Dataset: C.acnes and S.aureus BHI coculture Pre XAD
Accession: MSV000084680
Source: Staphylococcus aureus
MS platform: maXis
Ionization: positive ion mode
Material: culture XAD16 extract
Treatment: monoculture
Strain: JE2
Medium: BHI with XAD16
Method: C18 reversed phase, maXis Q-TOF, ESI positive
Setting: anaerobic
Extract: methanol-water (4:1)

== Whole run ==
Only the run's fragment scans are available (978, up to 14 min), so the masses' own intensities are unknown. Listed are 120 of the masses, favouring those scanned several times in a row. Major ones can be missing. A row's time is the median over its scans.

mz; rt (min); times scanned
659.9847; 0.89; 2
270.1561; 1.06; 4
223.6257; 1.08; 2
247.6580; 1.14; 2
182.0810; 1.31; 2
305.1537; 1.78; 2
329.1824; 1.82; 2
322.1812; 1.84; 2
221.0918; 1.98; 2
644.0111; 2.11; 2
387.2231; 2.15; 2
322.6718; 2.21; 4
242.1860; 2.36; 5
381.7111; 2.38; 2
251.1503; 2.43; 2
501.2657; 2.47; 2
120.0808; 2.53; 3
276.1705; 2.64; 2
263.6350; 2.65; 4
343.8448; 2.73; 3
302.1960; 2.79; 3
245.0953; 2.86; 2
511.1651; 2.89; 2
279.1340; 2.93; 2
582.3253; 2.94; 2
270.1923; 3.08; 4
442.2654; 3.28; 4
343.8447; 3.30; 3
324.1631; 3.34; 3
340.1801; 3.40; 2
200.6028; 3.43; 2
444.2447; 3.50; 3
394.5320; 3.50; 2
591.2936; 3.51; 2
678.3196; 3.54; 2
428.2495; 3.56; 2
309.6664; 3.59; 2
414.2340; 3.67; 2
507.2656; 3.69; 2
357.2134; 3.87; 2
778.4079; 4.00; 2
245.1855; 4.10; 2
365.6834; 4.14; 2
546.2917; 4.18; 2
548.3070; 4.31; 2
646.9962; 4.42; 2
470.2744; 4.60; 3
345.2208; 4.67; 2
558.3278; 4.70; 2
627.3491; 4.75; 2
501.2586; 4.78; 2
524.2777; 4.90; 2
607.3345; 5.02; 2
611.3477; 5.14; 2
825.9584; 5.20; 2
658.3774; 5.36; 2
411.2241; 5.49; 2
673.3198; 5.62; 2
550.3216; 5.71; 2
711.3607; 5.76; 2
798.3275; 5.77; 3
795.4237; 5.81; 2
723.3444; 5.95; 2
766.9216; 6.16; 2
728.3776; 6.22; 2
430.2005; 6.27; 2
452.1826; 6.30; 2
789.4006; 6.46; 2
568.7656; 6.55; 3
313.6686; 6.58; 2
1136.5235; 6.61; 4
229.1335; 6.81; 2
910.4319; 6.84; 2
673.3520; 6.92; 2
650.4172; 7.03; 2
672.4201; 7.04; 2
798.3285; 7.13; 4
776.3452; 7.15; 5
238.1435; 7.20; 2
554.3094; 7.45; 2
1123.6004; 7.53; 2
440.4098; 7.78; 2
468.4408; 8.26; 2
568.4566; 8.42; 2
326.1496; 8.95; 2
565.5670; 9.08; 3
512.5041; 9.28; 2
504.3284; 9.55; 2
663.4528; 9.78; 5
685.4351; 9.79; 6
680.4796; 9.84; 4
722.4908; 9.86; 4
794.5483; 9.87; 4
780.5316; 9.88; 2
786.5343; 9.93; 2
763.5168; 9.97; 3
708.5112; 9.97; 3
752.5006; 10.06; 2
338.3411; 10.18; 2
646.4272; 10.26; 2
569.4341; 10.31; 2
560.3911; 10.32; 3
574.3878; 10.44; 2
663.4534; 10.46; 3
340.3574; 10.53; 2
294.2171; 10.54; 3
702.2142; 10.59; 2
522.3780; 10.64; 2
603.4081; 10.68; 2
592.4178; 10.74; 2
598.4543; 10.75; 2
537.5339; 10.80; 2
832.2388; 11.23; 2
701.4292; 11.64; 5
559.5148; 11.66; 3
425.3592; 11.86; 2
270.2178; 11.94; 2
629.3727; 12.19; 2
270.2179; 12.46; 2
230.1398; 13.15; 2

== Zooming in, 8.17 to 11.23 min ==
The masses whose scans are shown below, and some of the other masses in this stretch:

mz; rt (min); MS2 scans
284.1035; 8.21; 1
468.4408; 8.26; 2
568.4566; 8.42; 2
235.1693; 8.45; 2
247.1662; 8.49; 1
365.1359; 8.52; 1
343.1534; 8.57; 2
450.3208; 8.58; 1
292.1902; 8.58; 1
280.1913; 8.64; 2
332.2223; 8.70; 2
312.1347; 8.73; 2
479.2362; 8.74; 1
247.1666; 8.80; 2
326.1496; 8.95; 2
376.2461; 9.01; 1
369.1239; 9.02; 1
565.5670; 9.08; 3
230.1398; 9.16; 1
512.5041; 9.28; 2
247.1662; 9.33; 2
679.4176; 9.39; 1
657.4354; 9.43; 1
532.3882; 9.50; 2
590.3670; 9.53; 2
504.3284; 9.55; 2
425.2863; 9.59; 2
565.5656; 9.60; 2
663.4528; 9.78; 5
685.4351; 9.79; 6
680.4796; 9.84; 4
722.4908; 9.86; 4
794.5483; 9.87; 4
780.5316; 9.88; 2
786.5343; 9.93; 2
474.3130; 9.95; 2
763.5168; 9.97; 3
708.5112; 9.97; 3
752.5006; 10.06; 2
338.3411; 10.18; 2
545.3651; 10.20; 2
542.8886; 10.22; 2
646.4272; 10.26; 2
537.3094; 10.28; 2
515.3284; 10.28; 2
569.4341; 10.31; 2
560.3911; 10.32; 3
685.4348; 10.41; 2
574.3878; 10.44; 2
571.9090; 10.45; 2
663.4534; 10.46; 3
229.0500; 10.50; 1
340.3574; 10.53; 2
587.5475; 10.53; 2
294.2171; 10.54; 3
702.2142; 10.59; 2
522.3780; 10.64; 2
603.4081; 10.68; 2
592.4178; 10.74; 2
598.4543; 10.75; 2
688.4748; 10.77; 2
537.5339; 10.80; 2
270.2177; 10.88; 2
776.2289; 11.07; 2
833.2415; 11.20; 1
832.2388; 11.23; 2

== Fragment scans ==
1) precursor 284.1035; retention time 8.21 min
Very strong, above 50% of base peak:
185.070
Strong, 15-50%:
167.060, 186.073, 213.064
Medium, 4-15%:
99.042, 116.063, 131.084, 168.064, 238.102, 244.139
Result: Best ion formula, uncertain: C15H14N3O3+. This scan alone may not settle the call.
Assigned peaks: 167.060: C11H7N2+; 185.070: C11H9N2O+ (C4H5NO2 lost)
Chance of each structure for C15H13N3O3 [M+H]+: 2-(9H-pyrido[3,4-b]indole-3-carbonylamino)propanoic acid, CC(NC(=O)c1cc2c(cn1)[nH]c1ccccc12)C(=O)O 18%; CC(NC(=O)c1nccc2c1[nH]c1ccccc12)C(=O)O (in silico) 9%; other 73%

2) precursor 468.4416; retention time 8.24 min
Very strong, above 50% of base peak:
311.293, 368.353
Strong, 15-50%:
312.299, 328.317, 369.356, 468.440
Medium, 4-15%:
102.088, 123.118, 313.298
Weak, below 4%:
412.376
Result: The ion is C29H58NO3+. This scan alone may not settle the call.

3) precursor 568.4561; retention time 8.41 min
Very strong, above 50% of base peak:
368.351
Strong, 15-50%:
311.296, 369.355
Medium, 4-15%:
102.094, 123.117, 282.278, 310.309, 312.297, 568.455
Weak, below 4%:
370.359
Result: C33H62NO6+; most likely C33H61NO6 as [M+H]+. No structure assigned.
Assigned peaks: 123.117: C9H15+; 282.278: C18H36NO+; 368.351: C23H46NO2+; 568.455: precursor
Chance of each structure for C33H61NO6 [M+H]+: CCCCCCCCCCCCCCCCCC(=O)OCCN1C(C)(C)CC(OC(=O)CCC(=O)O)CC1(C)C (in silico) 21%; other 79%

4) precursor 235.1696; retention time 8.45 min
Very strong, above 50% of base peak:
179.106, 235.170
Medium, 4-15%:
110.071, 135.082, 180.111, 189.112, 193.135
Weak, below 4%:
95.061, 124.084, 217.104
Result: C15H23O2+; most likely C15H22O2 as [M+H]+. No structure assigned. This scan alone may not settle the call.
Assigned peaks: 179.106: C11H15O2+ (C4H8 lost); 235.170: precursor
Chance of each structure for C15H22O2 [M+H]+: CCc1ccc(C(=O)OC(CC)C(C)C)cc1 10%; butyl 4-tert-butylbenzoate, CCCCOC(=O)c1ccc(C(C)(C)C)cc1 4%; heptyl 2-methylbenzoate, CCCCCCCOC(=O)c1ccccc1C 4%; other 82%

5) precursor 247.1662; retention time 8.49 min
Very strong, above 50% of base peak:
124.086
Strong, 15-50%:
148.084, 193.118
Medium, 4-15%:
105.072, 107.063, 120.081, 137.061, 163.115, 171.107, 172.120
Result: Best ion formula, uncertain: C12H19N6+. This scan alone may not settle the call.

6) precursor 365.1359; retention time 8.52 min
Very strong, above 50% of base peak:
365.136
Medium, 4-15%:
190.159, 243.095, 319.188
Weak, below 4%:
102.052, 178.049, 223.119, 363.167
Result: Best ion formula, uncertain: C20H22NaO5+. This scan alone may not settle the call.

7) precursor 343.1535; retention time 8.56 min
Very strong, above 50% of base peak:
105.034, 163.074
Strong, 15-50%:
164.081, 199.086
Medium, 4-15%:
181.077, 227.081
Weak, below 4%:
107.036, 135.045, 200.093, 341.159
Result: The ion is C20H23O5+. This scan alone may not settle the call.

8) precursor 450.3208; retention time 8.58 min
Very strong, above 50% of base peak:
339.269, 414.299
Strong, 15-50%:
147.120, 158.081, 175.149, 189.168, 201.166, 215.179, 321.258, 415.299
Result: The ion is C26H44NO5+.

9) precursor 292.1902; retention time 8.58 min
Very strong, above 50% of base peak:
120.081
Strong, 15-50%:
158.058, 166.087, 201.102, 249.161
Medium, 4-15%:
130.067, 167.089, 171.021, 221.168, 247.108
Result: C17H26NO3+; most likely C17H25NO3 as [M+H]+. No structure assigned. Class: Carboxylic acids and derivatives. This scan alone may not settle the call.
Assigned peaks: 120.081: C8H10N+; 166.087: C9H12NO2+

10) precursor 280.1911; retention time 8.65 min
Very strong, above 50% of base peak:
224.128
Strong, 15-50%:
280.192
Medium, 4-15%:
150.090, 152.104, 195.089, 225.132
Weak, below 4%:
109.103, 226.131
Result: Best ion formula, uncertain: C16H26NO3+. This scan alone may not settle the call.
Assigned peaks: 195.089: C10H13NO3+•; 224.128: C12H18NO3+ (C4H8 lost); 280.192: precursor

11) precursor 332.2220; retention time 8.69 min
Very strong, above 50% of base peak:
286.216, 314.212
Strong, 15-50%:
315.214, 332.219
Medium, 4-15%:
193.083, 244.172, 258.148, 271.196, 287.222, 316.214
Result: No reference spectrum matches. Formula: undetermined. Neutral losses: H2O to 314.212, CH2O2 to 286.216.

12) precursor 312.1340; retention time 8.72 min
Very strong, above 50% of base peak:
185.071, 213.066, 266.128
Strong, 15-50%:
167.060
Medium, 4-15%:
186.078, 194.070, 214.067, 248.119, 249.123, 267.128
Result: [M+H]+ of C17H17N3O3; best candidate, uncertain: CC(C)C(NC(=O)c1cc2c(cn1)[nH]c1ccccc12)C(=O)O.
Assigned peaks: 167.060: C11H7N2+; 185.071: C11H9N2O+; 213.066: C12H9N2O2+ (C5H9NO lost); 266.128: C16H16N3O+ (CH2O2 lost)
Chance of each structure for C17H17N3O3 [M+H]+: CC(C)C(NC(=O)c1cc2c(cn1)[nH]c1ccccc12)C(=O)O 56%; CC(C)C(NC(=O)c1nccc2c1[nH]c1ccccc12)C(=O)O (in silico) 5%; other 39%

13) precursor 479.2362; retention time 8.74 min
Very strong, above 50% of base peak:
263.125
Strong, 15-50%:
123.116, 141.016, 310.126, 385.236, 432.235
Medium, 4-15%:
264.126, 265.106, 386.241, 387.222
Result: C22H36N2NaO8+; most likely C22H36N2O8 as [M+Na]+. No structure assigned.
Assigned peaks: 123.116: C9H15+; 141.016: C4H6NaO4+; 263.125: C13H20NaO4+; 265.106: C14H17O5+; 310.126: C13H21NNaO6+

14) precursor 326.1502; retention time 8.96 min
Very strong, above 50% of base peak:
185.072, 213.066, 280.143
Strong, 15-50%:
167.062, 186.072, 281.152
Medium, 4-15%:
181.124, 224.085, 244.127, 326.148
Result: Best ion formula, uncertain: C18H20N3O3+. This scan alone may not settle the call.

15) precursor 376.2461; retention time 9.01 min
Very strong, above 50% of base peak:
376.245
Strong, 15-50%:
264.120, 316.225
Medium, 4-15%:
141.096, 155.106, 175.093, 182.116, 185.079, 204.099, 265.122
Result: Best ion formula, uncertain: C20H35NNaO4+.
Assigned peaks: 155.106: C9H15O2+; 182.116: C8H17NNaO2+; 204.099: C10H15NNaO2+; 264.120: C12H19NNaO4+; 316.225: C18H31NNaO2+ (C2H4O2 lost); 376.245: precursor

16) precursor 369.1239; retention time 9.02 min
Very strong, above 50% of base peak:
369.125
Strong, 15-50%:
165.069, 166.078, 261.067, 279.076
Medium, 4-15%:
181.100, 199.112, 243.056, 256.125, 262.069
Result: C21H22O4P+; most likely C21H21O4P as [M+H]+. No structure assigned. Class: Organic phosphoric acids and derivatives.
Assigned peaks: 165.069: C13H9+; 166.078: C13H10+•; 181.100: C14H13+; 199.112: C14H15O+; 256.125: C20H16+•; 261.067: C14H14O3P+; 369.125: precursor
Chance of each structure for C21H21O4P [M+H]+: Tri-o-tolyl phosphate, Cc1ccccc1OP(=O)(Oc1ccccc1C)Oc1ccccc1C 21%; Tris(4-methylphenyl) phosphate, Cc1ccc(OP(=O)(Oc2ccc(C)cc2)Oc2ccc(C)cc2)cc1 15%; Tri-m-Tolyl Phosphate, Cc1cccc(OP(=O)(Oc2cccc(C)c2)Oc2cccc(C)c2)c1 11%; Cc1ccc(OP(=O)(Oc2cccc(C)c2)Oc2cccc(C)c2)cc1 3%; other 50%

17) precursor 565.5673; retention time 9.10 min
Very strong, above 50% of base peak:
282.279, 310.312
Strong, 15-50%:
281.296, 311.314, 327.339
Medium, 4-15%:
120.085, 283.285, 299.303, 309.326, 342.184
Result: The ion is C36H73N2O2+. This scan alone may not settle the call.

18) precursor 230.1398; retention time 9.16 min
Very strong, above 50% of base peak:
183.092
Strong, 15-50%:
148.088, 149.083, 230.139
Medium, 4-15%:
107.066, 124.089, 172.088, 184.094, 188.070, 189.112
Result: Best ion formula, uncertain: C12H16N5+. This scan alone may not settle the call.

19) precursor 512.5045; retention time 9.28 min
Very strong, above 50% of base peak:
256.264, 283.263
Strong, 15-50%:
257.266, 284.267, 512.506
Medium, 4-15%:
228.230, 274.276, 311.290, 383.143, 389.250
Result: The ion is C32H66NO3+. This scan alone may not settle the call.
Assigned peaks: 256.264: C16H34NO+; 283.263: C18H35O2+; 512.506: precursor

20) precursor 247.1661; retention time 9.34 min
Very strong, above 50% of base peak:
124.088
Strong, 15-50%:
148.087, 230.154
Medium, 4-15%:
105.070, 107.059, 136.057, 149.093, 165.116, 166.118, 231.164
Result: The ion is C12H19N6+. This scan alone may not settle the call.
Assigned peaks: 105.070: C8H9+; 124.088: C6H10N3+; 148.087: C8H10N3+ (C4H9N3 lost)

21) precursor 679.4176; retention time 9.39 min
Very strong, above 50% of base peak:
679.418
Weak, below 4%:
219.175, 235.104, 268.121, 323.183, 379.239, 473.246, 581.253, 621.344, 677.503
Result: The ion is C39H60NaO8+. Another ion of the same compound would help confirm this.

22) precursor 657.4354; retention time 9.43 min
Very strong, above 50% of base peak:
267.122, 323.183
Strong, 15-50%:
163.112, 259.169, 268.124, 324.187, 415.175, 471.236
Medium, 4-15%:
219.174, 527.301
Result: [M+H]+ of C39H60O8; best candidate, uncertain: CC(C)(C)c1cc(CCC(=O)OCC(CO)(CO)COC(=O)CCc2cc(C(C)(C)C)c(O)c(C(C)(C)C)c2)cc(C(C)(C)C)c1O. Class: Benzene and substituted derivatives.
Assigned peaks: 163.112: C11H15O+; 219.174: C15H23O+; 259.169: C17H23O2+; 267.122: C14H19O5+; 415.175: C23H27O7+; 527.301: C31H43O7+
Chance of each structure for C39H60O8 [M+H]+: CC(C)(C)c1cc(CCC(=O)OCC(CO)(CO)COC(=O)CCc2cc(C(C)(C)C)c(O)c(C(C)(C)C)c2)cc(C(C)(C)C)c1O 64%; CC(C)(C)c1cc(CCC(=O)OCC(C)(COC(=O)CCc2cc(C(C)(C)C)c(O)c(C(C)(C)C)c2)C(O)O)cc(C(C)(C)C)c1O 7%; other 29%

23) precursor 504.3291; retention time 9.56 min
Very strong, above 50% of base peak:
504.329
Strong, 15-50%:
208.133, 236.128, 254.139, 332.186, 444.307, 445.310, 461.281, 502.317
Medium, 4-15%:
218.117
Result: Best ion formula, uncertain: C27H47NNaO6+.

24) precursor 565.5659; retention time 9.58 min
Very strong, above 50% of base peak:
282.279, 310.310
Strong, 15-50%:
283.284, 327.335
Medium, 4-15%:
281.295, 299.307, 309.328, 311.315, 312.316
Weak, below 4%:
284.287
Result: Likely N-[2-(hexadecanoylamino)ethyl]octadecanamide, CCCCCCCCCCCCCCCCCC(=O)NCCNC(=O)CCCCCCCCCCCCCCC or a close isomer (C36H72N2O2, [M+H]+). Class: Fatty Acyls. This scan alone may not settle the call.
Assigned peaks: 281.295: C18H37N2+; 282.279: C18H36NO+; 310.310: C20H40NO+

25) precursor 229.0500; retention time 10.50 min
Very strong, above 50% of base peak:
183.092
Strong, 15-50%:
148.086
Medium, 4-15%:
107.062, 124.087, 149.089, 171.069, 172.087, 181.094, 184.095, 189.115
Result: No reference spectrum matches. Formula: undetermined. Small ions: 124.087 C6H10N3+.

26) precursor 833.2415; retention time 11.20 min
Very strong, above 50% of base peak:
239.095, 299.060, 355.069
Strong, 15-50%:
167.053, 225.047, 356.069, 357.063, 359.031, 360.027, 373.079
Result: Reads as siloxane background ion.

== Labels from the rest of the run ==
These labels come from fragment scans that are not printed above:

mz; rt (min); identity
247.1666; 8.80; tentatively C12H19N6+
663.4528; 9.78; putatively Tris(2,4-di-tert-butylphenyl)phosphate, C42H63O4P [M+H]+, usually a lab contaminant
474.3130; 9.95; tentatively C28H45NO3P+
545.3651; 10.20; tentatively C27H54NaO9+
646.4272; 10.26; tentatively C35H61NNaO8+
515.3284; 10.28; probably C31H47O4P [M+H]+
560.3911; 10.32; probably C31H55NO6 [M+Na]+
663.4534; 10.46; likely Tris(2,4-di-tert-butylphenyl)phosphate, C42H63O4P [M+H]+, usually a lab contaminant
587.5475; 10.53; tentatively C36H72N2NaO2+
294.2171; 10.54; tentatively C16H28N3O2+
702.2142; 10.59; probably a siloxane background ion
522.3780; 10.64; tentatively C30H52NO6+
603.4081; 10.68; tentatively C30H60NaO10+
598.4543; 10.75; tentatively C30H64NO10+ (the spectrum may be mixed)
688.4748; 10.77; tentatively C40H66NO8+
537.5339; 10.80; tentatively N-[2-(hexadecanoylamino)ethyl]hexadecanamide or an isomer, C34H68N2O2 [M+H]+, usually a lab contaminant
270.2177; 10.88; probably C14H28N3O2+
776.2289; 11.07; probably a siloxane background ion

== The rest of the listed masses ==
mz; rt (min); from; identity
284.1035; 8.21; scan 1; tentatively C15H14N3O3+
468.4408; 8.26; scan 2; probably C29H58NO3+
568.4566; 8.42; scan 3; probably C33H61NO6 [M+H]+
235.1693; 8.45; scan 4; probably C15H22O2 [M+H]+
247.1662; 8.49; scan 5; tentatively C12H19N6+
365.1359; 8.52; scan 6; tentatively C20H22NaO5+
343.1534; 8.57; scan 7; probably C20H23O5+
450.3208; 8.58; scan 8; probably C26H44NO5+
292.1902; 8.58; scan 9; probably C17H25NO3 [M+H]+
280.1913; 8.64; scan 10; tentatively C16H26NO3+
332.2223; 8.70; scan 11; unknown
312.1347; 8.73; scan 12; tentatively CC(C)C(NC(=O)c1cc2c(cn1)[nH]c1ccccc12)C(=O)O, C17H17N3O3 [M+H]+
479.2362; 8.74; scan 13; probably C22H36N2O8 [M+Na]+
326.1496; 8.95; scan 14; tentatively C18H20N3O3+
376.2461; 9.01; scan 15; tentatively C20H35NNaO4+
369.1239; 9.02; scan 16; probably C21H21O4P [M+H]+
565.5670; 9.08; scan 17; probably C36H73N2O2+
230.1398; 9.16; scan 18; tentatively C12H16N5+
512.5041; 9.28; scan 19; probably C32H66NO3+
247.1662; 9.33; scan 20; probably C12H19N6+
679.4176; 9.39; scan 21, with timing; probably [M+Na]+ of the molecule that gives 657.4354 (C39H60O8), usually a lab contaminant
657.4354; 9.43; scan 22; tentatively CC(C)(C)c1cc(CCC(=O)OCC(CO)(CO)COC(=O)CCc2cc(C(C)(C)C)c(O)c(C(C)(C)C)c2)cc(C(C)(C)C)c1O, C39H60O8 [M+H]+, usually a lab contaminant
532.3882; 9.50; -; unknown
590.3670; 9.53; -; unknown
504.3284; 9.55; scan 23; tentatively C27H47NNaO6+
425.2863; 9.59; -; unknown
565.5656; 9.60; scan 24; likely N-[2-(hexadecanoylamino)ethyl]octadecanamide or an isomer, C36H72N2O2 [M+H]+, usually a lab contaminant
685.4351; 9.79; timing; probably [M+Na]+ of the molecule that gives 663.4528 (putatively Tris(2,4-di-tert-butylphenyl)phosphate), usually a lab contaminant
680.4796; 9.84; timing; probably [M+NH4]+ of the molecule that gives 663.4528 (putatively Tris(2,4-di-tert-butylphenyl)phosphate), usually a lab contaminant
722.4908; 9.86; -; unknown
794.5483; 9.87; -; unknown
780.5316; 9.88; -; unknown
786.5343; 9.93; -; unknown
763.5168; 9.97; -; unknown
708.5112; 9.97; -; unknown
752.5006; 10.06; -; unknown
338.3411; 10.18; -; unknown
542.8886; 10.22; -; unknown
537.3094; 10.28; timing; probably [M+Na]+ of the molecule that gives 515.3284 (C31H47O4P)
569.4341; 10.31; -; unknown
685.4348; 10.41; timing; probably [M+Na]+ of the molecule that gives 663.4534 (likely Tris(2,4-di-tert-butylphenyl)phosphate), usually a lab contaminant
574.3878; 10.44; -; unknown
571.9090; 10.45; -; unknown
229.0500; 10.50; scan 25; unknown
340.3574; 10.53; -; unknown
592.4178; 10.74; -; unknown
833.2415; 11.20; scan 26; probably a siloxane background ion
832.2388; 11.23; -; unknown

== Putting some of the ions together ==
- At 9.43 min, 2 masses probably come from one molecule, tentatively CC(C)(C)c1cc(CCC(=O)OCC(CO)(CO)COC(=O)CCc2cc(C(C)(C)C)c(O)c(C(C)(C)C)c2)cc(C(C)(C)C)c1O (C39H60O8), usually a lab contaminant: 657.4354 [M+H]+ and 679.4176 [M+Na]+.
- At 9.78 min, 3 masses probably come from one molecule, putatively Tris(2,4-di-tert-butylphenyl)phosphate (C42H63O4P), usually a lab contaminant: 663.4528 [M+H]+, 685.4351 [M+Na]+ and 680.4796 [M+NH4]+.
- At 10.28 min, 2 masses probably come from one molecule, C31H47O4P: 515.3284 [M+H]+ and 537.3094 [M+Na]+.
- At 10.46 min, 2 masses probably come from one molecule, likely Tris(2,4-di-tert-butylphenyl)phosphate (C42H63O4P), usually a lab contaminant: 663.4534 [M+H]+ and 685.4348 [M+Na]+.